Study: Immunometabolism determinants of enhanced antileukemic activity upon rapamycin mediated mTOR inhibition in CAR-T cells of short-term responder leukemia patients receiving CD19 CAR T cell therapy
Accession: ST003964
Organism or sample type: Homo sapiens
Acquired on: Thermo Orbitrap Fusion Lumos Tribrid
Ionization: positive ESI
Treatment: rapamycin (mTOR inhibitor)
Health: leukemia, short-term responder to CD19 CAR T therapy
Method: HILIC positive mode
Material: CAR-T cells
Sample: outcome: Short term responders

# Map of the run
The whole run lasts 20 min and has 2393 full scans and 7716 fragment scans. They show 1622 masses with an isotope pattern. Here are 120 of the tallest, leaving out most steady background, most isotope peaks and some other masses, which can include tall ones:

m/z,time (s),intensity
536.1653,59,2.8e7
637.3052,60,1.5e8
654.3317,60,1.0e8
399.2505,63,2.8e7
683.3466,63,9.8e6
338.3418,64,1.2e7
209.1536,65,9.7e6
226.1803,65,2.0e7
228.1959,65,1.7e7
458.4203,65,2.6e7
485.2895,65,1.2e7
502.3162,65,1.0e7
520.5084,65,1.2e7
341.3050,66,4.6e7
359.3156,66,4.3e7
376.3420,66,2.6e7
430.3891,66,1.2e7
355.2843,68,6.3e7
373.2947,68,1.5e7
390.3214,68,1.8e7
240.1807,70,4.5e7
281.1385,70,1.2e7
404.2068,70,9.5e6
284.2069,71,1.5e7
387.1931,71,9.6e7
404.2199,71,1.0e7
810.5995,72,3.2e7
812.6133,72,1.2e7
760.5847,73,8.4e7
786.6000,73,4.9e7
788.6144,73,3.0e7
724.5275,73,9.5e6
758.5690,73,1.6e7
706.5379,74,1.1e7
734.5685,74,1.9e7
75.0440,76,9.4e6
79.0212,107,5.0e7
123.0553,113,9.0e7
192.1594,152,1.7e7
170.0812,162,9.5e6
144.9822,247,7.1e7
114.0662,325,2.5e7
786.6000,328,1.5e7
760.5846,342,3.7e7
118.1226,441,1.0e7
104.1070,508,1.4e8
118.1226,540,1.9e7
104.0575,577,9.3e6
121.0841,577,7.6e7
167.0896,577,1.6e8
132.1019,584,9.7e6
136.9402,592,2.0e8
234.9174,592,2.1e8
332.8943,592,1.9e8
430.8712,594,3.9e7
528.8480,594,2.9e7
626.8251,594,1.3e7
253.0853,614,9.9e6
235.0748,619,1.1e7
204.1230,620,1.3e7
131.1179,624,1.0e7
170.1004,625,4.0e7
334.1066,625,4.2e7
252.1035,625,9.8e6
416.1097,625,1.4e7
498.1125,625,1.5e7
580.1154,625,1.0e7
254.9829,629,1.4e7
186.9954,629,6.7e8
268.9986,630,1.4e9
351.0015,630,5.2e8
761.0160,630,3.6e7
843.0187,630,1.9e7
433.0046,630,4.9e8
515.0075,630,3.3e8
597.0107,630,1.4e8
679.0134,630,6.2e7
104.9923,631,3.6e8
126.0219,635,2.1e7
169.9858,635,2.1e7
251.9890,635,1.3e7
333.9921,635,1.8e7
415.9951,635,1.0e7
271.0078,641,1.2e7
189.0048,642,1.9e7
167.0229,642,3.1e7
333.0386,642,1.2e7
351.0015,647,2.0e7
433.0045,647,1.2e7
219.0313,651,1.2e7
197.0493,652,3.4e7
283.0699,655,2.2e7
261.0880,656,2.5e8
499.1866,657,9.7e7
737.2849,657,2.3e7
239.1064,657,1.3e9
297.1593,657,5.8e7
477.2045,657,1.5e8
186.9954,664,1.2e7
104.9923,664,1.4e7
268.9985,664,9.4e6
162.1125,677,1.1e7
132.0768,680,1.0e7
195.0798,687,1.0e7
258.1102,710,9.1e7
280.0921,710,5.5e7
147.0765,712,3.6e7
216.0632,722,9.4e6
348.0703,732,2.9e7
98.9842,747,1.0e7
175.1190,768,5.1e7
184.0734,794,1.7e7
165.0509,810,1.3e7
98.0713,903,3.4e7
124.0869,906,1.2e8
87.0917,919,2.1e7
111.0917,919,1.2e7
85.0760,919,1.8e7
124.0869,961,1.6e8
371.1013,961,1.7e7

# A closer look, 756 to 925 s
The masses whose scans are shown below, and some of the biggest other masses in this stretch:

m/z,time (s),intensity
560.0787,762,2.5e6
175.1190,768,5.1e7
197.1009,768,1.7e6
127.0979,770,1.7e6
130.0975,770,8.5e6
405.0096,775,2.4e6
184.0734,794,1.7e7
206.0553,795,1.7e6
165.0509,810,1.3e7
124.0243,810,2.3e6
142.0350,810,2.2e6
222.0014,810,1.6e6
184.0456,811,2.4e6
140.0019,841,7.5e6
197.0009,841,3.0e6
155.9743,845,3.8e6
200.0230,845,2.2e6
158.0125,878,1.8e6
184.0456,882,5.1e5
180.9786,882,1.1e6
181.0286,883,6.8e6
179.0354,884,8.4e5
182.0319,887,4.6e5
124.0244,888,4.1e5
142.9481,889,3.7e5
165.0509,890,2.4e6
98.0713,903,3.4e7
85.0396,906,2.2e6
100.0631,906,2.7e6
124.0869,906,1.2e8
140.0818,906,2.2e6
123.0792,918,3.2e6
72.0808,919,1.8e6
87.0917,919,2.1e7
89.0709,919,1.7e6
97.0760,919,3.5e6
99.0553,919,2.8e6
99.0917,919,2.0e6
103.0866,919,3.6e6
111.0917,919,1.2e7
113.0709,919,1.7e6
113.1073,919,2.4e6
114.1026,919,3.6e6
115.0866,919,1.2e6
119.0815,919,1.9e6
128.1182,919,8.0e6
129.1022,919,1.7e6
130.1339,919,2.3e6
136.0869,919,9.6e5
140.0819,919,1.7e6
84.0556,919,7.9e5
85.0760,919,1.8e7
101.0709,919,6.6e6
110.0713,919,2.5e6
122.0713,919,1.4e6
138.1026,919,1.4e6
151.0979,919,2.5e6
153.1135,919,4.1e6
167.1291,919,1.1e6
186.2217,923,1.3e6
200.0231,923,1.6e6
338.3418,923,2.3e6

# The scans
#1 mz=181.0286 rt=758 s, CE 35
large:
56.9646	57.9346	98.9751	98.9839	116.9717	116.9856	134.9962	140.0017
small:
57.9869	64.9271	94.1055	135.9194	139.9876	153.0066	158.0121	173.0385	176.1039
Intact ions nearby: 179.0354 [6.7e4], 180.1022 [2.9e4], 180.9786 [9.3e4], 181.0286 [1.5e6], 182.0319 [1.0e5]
Likely inorganic or metal-containing ion.

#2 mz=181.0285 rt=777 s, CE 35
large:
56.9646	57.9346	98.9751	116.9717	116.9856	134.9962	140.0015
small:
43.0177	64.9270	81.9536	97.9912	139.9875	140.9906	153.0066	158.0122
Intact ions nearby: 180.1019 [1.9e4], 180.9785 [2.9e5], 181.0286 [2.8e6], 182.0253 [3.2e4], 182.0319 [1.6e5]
Likely inorganic or metal-containing ion.

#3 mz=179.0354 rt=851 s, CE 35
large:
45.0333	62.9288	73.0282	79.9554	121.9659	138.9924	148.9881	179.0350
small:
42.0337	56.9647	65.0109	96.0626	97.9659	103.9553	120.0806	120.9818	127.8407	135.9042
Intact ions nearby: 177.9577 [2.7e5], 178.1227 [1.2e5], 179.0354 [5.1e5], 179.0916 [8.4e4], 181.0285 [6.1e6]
By mass alone: 73.0282 C3H5O2+, 45.0333 C2H5O+.

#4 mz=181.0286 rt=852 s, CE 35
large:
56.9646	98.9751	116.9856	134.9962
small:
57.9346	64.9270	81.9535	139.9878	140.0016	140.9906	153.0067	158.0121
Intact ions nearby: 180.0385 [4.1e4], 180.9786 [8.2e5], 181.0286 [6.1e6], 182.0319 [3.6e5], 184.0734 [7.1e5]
Likely inorganic or metal-containing ion.

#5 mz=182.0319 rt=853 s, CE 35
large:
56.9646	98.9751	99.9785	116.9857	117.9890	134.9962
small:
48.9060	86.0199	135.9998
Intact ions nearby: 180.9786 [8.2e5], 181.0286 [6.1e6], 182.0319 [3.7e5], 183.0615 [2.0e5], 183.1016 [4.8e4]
Likely inorganic or metal-containing ion.

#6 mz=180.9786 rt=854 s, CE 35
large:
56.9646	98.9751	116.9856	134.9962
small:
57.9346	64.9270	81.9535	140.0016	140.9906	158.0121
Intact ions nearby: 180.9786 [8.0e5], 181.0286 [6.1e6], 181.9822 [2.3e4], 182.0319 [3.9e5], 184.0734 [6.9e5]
Reads as calcium adduct ion (CaC4H3N3O3+). The spectrum may be mixed.

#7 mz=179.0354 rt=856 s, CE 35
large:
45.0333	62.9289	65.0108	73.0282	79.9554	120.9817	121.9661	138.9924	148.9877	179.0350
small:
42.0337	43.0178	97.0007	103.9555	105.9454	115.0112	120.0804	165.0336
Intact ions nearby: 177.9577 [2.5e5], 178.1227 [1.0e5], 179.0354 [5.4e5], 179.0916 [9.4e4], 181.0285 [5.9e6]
By mass alone: 73.0282 C3H5O2+, 45.0333 C2H5O+, 43.0178 C2H3O+.

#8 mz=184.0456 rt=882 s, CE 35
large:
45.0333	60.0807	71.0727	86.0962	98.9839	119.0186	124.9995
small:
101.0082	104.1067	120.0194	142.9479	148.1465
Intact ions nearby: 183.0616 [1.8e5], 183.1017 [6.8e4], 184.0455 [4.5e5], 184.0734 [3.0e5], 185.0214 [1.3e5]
Unknown.

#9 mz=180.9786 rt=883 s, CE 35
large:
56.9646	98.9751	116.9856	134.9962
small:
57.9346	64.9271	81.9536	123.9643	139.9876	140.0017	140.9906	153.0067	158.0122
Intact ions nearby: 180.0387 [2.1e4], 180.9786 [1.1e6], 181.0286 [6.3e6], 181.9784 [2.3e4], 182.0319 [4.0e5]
Reads as calcium adduct ion (CaC4H3N3O3+). The spectrum may be mixed.

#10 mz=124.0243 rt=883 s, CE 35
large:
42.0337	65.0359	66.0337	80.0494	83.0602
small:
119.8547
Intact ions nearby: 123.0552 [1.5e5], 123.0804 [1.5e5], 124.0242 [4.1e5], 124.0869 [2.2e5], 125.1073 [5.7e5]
Unassigned.

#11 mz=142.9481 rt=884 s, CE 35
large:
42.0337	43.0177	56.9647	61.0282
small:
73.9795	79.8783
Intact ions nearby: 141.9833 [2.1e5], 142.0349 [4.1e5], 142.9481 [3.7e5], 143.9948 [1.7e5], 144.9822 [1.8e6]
Unassigned.

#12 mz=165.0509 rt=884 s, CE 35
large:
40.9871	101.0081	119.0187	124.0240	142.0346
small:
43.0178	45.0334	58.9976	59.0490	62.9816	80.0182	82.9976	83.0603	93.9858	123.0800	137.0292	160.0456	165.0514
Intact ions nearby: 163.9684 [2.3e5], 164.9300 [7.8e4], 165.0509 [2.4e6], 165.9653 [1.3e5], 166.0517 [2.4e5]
Reads as magnesium adduct ion (MgC6H9N2O2+).

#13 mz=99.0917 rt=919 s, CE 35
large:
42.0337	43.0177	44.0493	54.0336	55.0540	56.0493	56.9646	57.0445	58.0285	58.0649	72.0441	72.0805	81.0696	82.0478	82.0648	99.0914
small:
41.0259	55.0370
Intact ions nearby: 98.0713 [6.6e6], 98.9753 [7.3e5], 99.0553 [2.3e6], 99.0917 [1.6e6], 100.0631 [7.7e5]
Composition C5H11N2+; not identified further.
Assigned peaks:
  99.0914 C5H11N2+ precursor
  82.0648 C5H8N+ (loss of NH3)
  72.0805 C4H10N+ (loss of HCN)
  58.0649 C3H8N+ (loss of C2H3N)
  57.0445 C2H5N2+ (loss of C3H6)
  56.0493 C3H6N+ (loss of C2H5N)
  55.0540 C4H7+ (loss of CH4N2)
  54.0336 C3H4N+ (loss of C2H7N)
  44.0493 C2H6N+ (loss of C3H5N)
  42.0337 C2H4N+ (loss of C3H7N)

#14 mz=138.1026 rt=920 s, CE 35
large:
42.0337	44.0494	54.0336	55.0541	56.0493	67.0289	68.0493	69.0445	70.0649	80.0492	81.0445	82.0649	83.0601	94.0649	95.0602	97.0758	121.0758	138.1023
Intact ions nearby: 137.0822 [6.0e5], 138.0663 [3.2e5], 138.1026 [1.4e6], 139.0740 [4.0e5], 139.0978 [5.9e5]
Composition C7H12N3+; not identified further.
Assigned peaks:
  138.1023 C7H12N3+ precursor
  121.0758 C7H9N2+ (loss of NH3)
  97.0758 C5H9N2+ (loss of C2H3N)
  95.0602 C5H7N2+ (loss of C2H5N)
  94.0649 C6H8N+ (loss of CH4N2)
  83.0601 C4H7N2+ (loss of C3H5N)
  82.0649 C5H8N+ (loss of C2H4N2)
  81.0445 C4H5N2+ (loss of C3H7N)
  80.0492 C5H6N+ (loss of C2H6N2)
  70.0649 C4H8N+ (loss of C3H4N2)
  69.0445 C3H5N2+ (loss of C4H7N)
  68.0493 C4H6N+ (loss of C3H6N2)
  67.0289 C3H3N2+ (loss of C4H9N)
  56.0493 C3H6N+ (loss of C4H6N2)
  55.0541 C4H7+ (loss of C3H5N3)
  54.0336 C3H4N+ (loss of C4H8N2)
  44.0494 C2H6N+ (loss of C5H6N2)
  42.0337 C2H4N+ (loss of C5H8N2)

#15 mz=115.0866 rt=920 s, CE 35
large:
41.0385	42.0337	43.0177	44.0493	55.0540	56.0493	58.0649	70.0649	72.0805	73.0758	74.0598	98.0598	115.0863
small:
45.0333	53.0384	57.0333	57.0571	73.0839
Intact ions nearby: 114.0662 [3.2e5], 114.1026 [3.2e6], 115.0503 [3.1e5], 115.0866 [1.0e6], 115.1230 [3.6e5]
Likely formula C5H10N2O ([M+H]+, ion C5H11N2O+).
Assigned peaks:
  115.0863 C5H11N2O+ precursor
  98.0598 C5H8NO+ (loss of NH3)
  74.0598 C3H8NO+ (loss of C2H3N)
  73.0758 C3H9N2+ (loss of C2H2O)
  72.0805 C4H10N+ (loss of HNCO)
  70.0649 C4H8N+ (loss of CH3NO)
  58.0649 C3H8N+ (loss of C2H3NO)
  57.0333 C3H5O+ (loss of C2H6N2)
  56.0493 C3H6N+ (loss of C2H5NO)
  55.0540 C4H7+ (loss of CH4N2O)
  53.0384 C4H5+ (loss of CH6N2O)
  45.0333 C2H5O+ (loss of C3H6N2)
  44.0493 C2H6N+ (loss of C3H5NO)
  43.0177 C2H3O+ (loss of C3H8N2)
  42.0337 C2H4N+ (loss of C3H7NO)
  41.0385 C3H5+ (loss of C2H6N2O)

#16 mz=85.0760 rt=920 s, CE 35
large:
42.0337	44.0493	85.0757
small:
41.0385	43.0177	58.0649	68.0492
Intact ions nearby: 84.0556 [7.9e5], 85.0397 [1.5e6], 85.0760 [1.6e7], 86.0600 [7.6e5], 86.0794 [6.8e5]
Composition C4H9N2+; not identified further.
Assigned peaks:
  85.0757 C4H9N2+ precursor
  68.0492 C4H6N+ (loss of NH3)
  44.0493 C2H6N+ (loss of C2H3N)
  42.0337 C2H4N+ (loss of C2H5N)

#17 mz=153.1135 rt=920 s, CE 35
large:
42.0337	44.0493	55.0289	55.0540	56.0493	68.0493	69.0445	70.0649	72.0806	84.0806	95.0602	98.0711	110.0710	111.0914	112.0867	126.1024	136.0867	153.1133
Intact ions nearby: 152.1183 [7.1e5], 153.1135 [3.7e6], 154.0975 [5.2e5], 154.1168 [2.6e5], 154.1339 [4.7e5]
Composition C7H13N4+; not identified further.
Assigned peaks:
  153.1133 C7H13N4+ precursor
  136.0867 C7H10N3+ (loss of NH3)
  126.1024 C6H12N3+ (loss of HCN)
  112.0867 C5H10N3+ (loss of C2H3N)
  111.0914 C6H11N2+ (loss of CH2N2)
  110.0710 C5H8N3+ (loss of C2H5N)
  98.0711 C4H8N3+ (loss of C3H5N)
  95.0602 C5H7N2+ (loss of C2H6N2)
  84.0806 C5H10N+ (loss of C2H3N3)
  72.0806 C4H10N+ (loss of C3H3N3)
  70.0649 C4H8N+ (loss of C3H5N3)
  69.0445 C3H5N2+ (loss of C4H8N2)
  68.0493 C4H6N+ (loss of C3H7N3)
  56.0493 C3H6N+ (loss of C4H7N3)
  55.0540 C4H7+ (loss of C3H6N4)
  55.0289 C2H3N2+ (loss of C5H10N2)
  44.0493 C2H6N+ (loss of C5H7N3)
  42.0337 C2H4N+ (loss of C5H9N3)

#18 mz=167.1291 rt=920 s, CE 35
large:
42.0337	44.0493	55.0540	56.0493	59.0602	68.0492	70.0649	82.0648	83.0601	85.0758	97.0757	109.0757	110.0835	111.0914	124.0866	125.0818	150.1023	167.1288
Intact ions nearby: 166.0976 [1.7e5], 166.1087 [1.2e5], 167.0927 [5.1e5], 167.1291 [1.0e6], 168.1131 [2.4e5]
Likely formula C8H14N4 ([M+H]+, ion C8H15N4+).
Assigned peaks:
  167.1288 C8H15N4+ precursor
  150.1023 C8H12N3+ (loss of NH3)
  125.0818 C5H9N4+ (loss of C3H6)
  124.0866 C6H10N3+ (loss of C2H5N)
  111.0914 C6H11N2+ (loss of C2H4N2)
  109.0757 C6H9N2+ (loss of C2H6N2)
  97.0757 C5H9N2+ (loss of C3H6N2)
  85.0758 C4H9N2+ (loss of C4H6N2)
  83.0601 C4H7N2+ (loss of C4H8N2)
  82.0648 C5H8N+ (loss of C3H7N3)
  70.0649 C4H8N+ (loss of C4H7N3)
  68.0492 C4H6N+ (loss of C4H9N3)
  59.0602 C2H7N2+ (loss of C6H8N2)
  56.0493 C3H6N+ (loss of C5H9N3)
  55.0540 C4H7+ (loss of C4H8N4)
  44.0493 C2H6N+ (loss of C6H9N3)
  42.0337 C2H4N+ (loss of C6H11N3)

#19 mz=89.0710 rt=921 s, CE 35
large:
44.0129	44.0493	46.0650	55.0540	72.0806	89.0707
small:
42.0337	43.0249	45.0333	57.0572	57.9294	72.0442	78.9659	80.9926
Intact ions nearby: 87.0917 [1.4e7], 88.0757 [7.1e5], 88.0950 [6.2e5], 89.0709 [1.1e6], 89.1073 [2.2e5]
Likely formula C3H8N2O ([M+H]+, ion C3H9N2O+).
Assigned peaks:
  89.0707 C3H9N2O+ precursor
  72.0442 C3H6NO+ (loss of NH3)
  46.0650 C2H8N+ (loss of HNCO)
  44.0493 C2H6N+ (loss of CH3NO)
  44.0129 CH2NO+ (loss of C2H7N)

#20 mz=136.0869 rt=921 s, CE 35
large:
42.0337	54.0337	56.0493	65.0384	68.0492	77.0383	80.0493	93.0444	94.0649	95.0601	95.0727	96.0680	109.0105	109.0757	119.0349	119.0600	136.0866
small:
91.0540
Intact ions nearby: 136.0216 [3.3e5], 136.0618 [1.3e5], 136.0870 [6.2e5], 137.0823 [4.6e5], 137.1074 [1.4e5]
Appears at about the same time as scan 17, which has this ion among its fragments, so it may be a piece formed before the scan. From this scan alone: Composition C7H10N3+; not identified further.
Assigned peaks:
  136.0866 C7H10N3+ precursor
  119.0600 C7H7N2+ (loss of NH3)
  109.0757 C6H9N2+ (loss of HCN)
  95.0601 C5H7N2+ (loss of C2H3N)
  94.0649 C6H8N+ (loss of CH2N2)
  93.0444 C5H5N2+ (loss of C2H5N)
  80.0493 C5H6N+ (loss of C2H4N2)
  77.0383 C6H5+ (loss of CH5N3)
  68.0492 C4H6N+ (loss of C3H4N2)
  65.0384 C5H5+ (loss of C2H5N3)
  56.0493 C3H6N+ (loss of C4H4N2)
  54.0337 C3H4N+ (loss of C4H6N2)
  42.0337 C2H4N+ (loss of C5H6N2)

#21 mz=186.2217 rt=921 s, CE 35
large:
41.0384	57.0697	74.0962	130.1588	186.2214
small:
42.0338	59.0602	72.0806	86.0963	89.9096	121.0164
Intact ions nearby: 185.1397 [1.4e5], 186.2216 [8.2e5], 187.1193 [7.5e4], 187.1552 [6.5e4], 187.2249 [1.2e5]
[M+H]+ of C12H27N. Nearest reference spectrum Tributylamine, C(CCC)N(CCCC)CCCC; the fit is partial, so an isomer is as likely.
Assigned peaks:
  186.2214 C12H28N+ precursor
  130.1588 C8H20N+ (loss of C4H8)
  86.0963 C5H12N+ (loss of C7H16)
  74.0962 C4H12N+ (loss of C8H16)
  72.0806 C4H10N+ (loss of C8H18)
  57.0697 C4H9+ (loss of C8H19N)

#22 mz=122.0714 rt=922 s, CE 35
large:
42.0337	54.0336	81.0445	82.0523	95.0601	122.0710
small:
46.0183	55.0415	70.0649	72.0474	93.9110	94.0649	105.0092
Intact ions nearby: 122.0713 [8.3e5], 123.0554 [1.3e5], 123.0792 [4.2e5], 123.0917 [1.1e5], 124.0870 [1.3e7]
Composition C6H8N3+; not identified further.
Assigned peaks:
  122.0710 C6H8N3+ precursor
  95.0601 C5H7N2+ (loss of HCN)
  81.0445 C4H5N2+ (loss of C2H3N)
  54.0336 C3H4N+ (loss of C3H4N2)
  42.0337 C2H4N+ (loss of C4H4N2)

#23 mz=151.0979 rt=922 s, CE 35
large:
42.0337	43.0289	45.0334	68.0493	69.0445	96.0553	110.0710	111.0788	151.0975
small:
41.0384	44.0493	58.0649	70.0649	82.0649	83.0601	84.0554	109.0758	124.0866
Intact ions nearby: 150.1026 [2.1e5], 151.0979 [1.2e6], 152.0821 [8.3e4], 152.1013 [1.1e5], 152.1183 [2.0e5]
Composition C7H11N4+; not identified further.
Assigned peaks:
  151.0975 C7H11N4+ precursor
  124.0866 C6H10N3+ (loss of HCN)
  110.0710 C5H8N3+ (loss of C2H3N)
  109.0758 C6H9N2+ (loss of CH2N2)
  96.0553 C4H6N3+ (loss of C3H5N)
  84.0554 C3H6N3+ (loss of C4H5N)
  83.0601 C4H7N2+ (loss of C3H4N2)
  82.0649 C5H8N+ (loss of C2H3N3)
  70.0649 C4H8N+ (loss of C3H3N3)
  69.0445 C3H5N2+ (loss of C4H6N2)
  68.0493 C4H6N+ (loss of C3H5N3)
  58.0649 C3H8N+ (loss of C4H3N3)
  44.0493 C2H6N+ (loss of C5H5N3)
  42.0337 C2H4N+ (loss of C5H7N3)
  41.0384 C3H5+ (loss of C4H6N4)

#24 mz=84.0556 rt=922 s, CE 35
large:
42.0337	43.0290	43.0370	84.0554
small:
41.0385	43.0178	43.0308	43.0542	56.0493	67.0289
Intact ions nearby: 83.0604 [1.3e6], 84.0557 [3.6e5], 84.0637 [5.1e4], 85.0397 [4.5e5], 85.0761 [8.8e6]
Likely formula C3H5N3 ([M+H]+, ion C3H6N3+).
Assigned peaks:
  84.0554 C3H6N3+ precursor
  42.0337 C2H4N+ (loss of CH2N2)

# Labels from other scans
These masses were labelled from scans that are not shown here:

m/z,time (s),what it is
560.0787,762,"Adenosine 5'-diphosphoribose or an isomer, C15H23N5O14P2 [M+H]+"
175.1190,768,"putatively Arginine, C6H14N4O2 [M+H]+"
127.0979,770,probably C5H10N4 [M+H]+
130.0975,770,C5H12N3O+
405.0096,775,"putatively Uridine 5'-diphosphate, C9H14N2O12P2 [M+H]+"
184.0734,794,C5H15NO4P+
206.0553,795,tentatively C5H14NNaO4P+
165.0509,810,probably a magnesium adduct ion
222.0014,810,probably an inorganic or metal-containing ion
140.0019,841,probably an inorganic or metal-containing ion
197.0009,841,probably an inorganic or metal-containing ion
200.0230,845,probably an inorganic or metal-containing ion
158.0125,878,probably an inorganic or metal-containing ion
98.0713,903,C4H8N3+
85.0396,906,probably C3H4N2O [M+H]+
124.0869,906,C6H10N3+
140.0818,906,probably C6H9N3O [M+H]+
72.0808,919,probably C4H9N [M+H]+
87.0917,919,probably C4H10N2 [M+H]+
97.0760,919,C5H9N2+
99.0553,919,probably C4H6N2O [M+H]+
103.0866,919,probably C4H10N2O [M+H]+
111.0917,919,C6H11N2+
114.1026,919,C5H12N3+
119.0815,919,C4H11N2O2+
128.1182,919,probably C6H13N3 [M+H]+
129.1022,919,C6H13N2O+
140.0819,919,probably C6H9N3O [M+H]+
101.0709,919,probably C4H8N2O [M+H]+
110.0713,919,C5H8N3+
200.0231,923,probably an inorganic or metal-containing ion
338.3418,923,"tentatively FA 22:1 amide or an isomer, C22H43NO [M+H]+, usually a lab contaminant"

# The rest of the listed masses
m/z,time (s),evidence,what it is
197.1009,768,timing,probably [M+Na]+ of the molecule that gives 175.1190 (putatively Arginine)
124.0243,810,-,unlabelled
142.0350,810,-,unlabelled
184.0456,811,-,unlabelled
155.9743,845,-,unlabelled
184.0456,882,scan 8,unlabelled
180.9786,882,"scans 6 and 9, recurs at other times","probably a calcium adduct ion (perhaps background, or a peak's tail)"
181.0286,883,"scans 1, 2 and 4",probably an inorganic or metal-containing ion
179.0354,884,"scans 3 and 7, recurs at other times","unlabelled (perhaps background, or a peak's tail)"
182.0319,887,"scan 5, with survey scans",probably an isotope peak of 181.0286
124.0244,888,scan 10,unlabelled
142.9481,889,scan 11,unlabelled
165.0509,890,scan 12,probably a magnesium adduct ion
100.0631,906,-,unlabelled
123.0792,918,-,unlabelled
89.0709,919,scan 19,probably C3H8N2O [M+H]+
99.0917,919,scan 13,C5H11N2+
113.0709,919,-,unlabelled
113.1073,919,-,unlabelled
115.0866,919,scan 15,probably C5H10N2O [M+H]+
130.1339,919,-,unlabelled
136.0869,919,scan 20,C7H10N3+
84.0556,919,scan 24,probably C3H5N3 [M+H]+
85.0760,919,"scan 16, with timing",probably [M+H-H2O]+ of the molecule that gives 103.0866 (C4H10N2O)
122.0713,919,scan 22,C6H8N3+
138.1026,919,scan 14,C7H12N3+
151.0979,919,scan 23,C7H11N4+
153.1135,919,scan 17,C7H13N4+
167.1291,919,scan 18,probably C8H14N4 [M+H]+
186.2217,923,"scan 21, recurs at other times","tentatively Tributylamine or an isomer, C12H27N [M+H]+, usually a lab contaminant (perhaps background, or a peak's tail)"

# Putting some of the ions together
- At 768 s, 2 masses probably come from one molecule, putatively Arginine (C6H14N4O2): 175.1190 [M+H]+ and 197.1009 [M+Na]+.
- At 919 s, 2 masses probably come from one molecule, C4H10N2O: 103.0866 [M+H]+ and 85.0760 [M+H-H2O]+.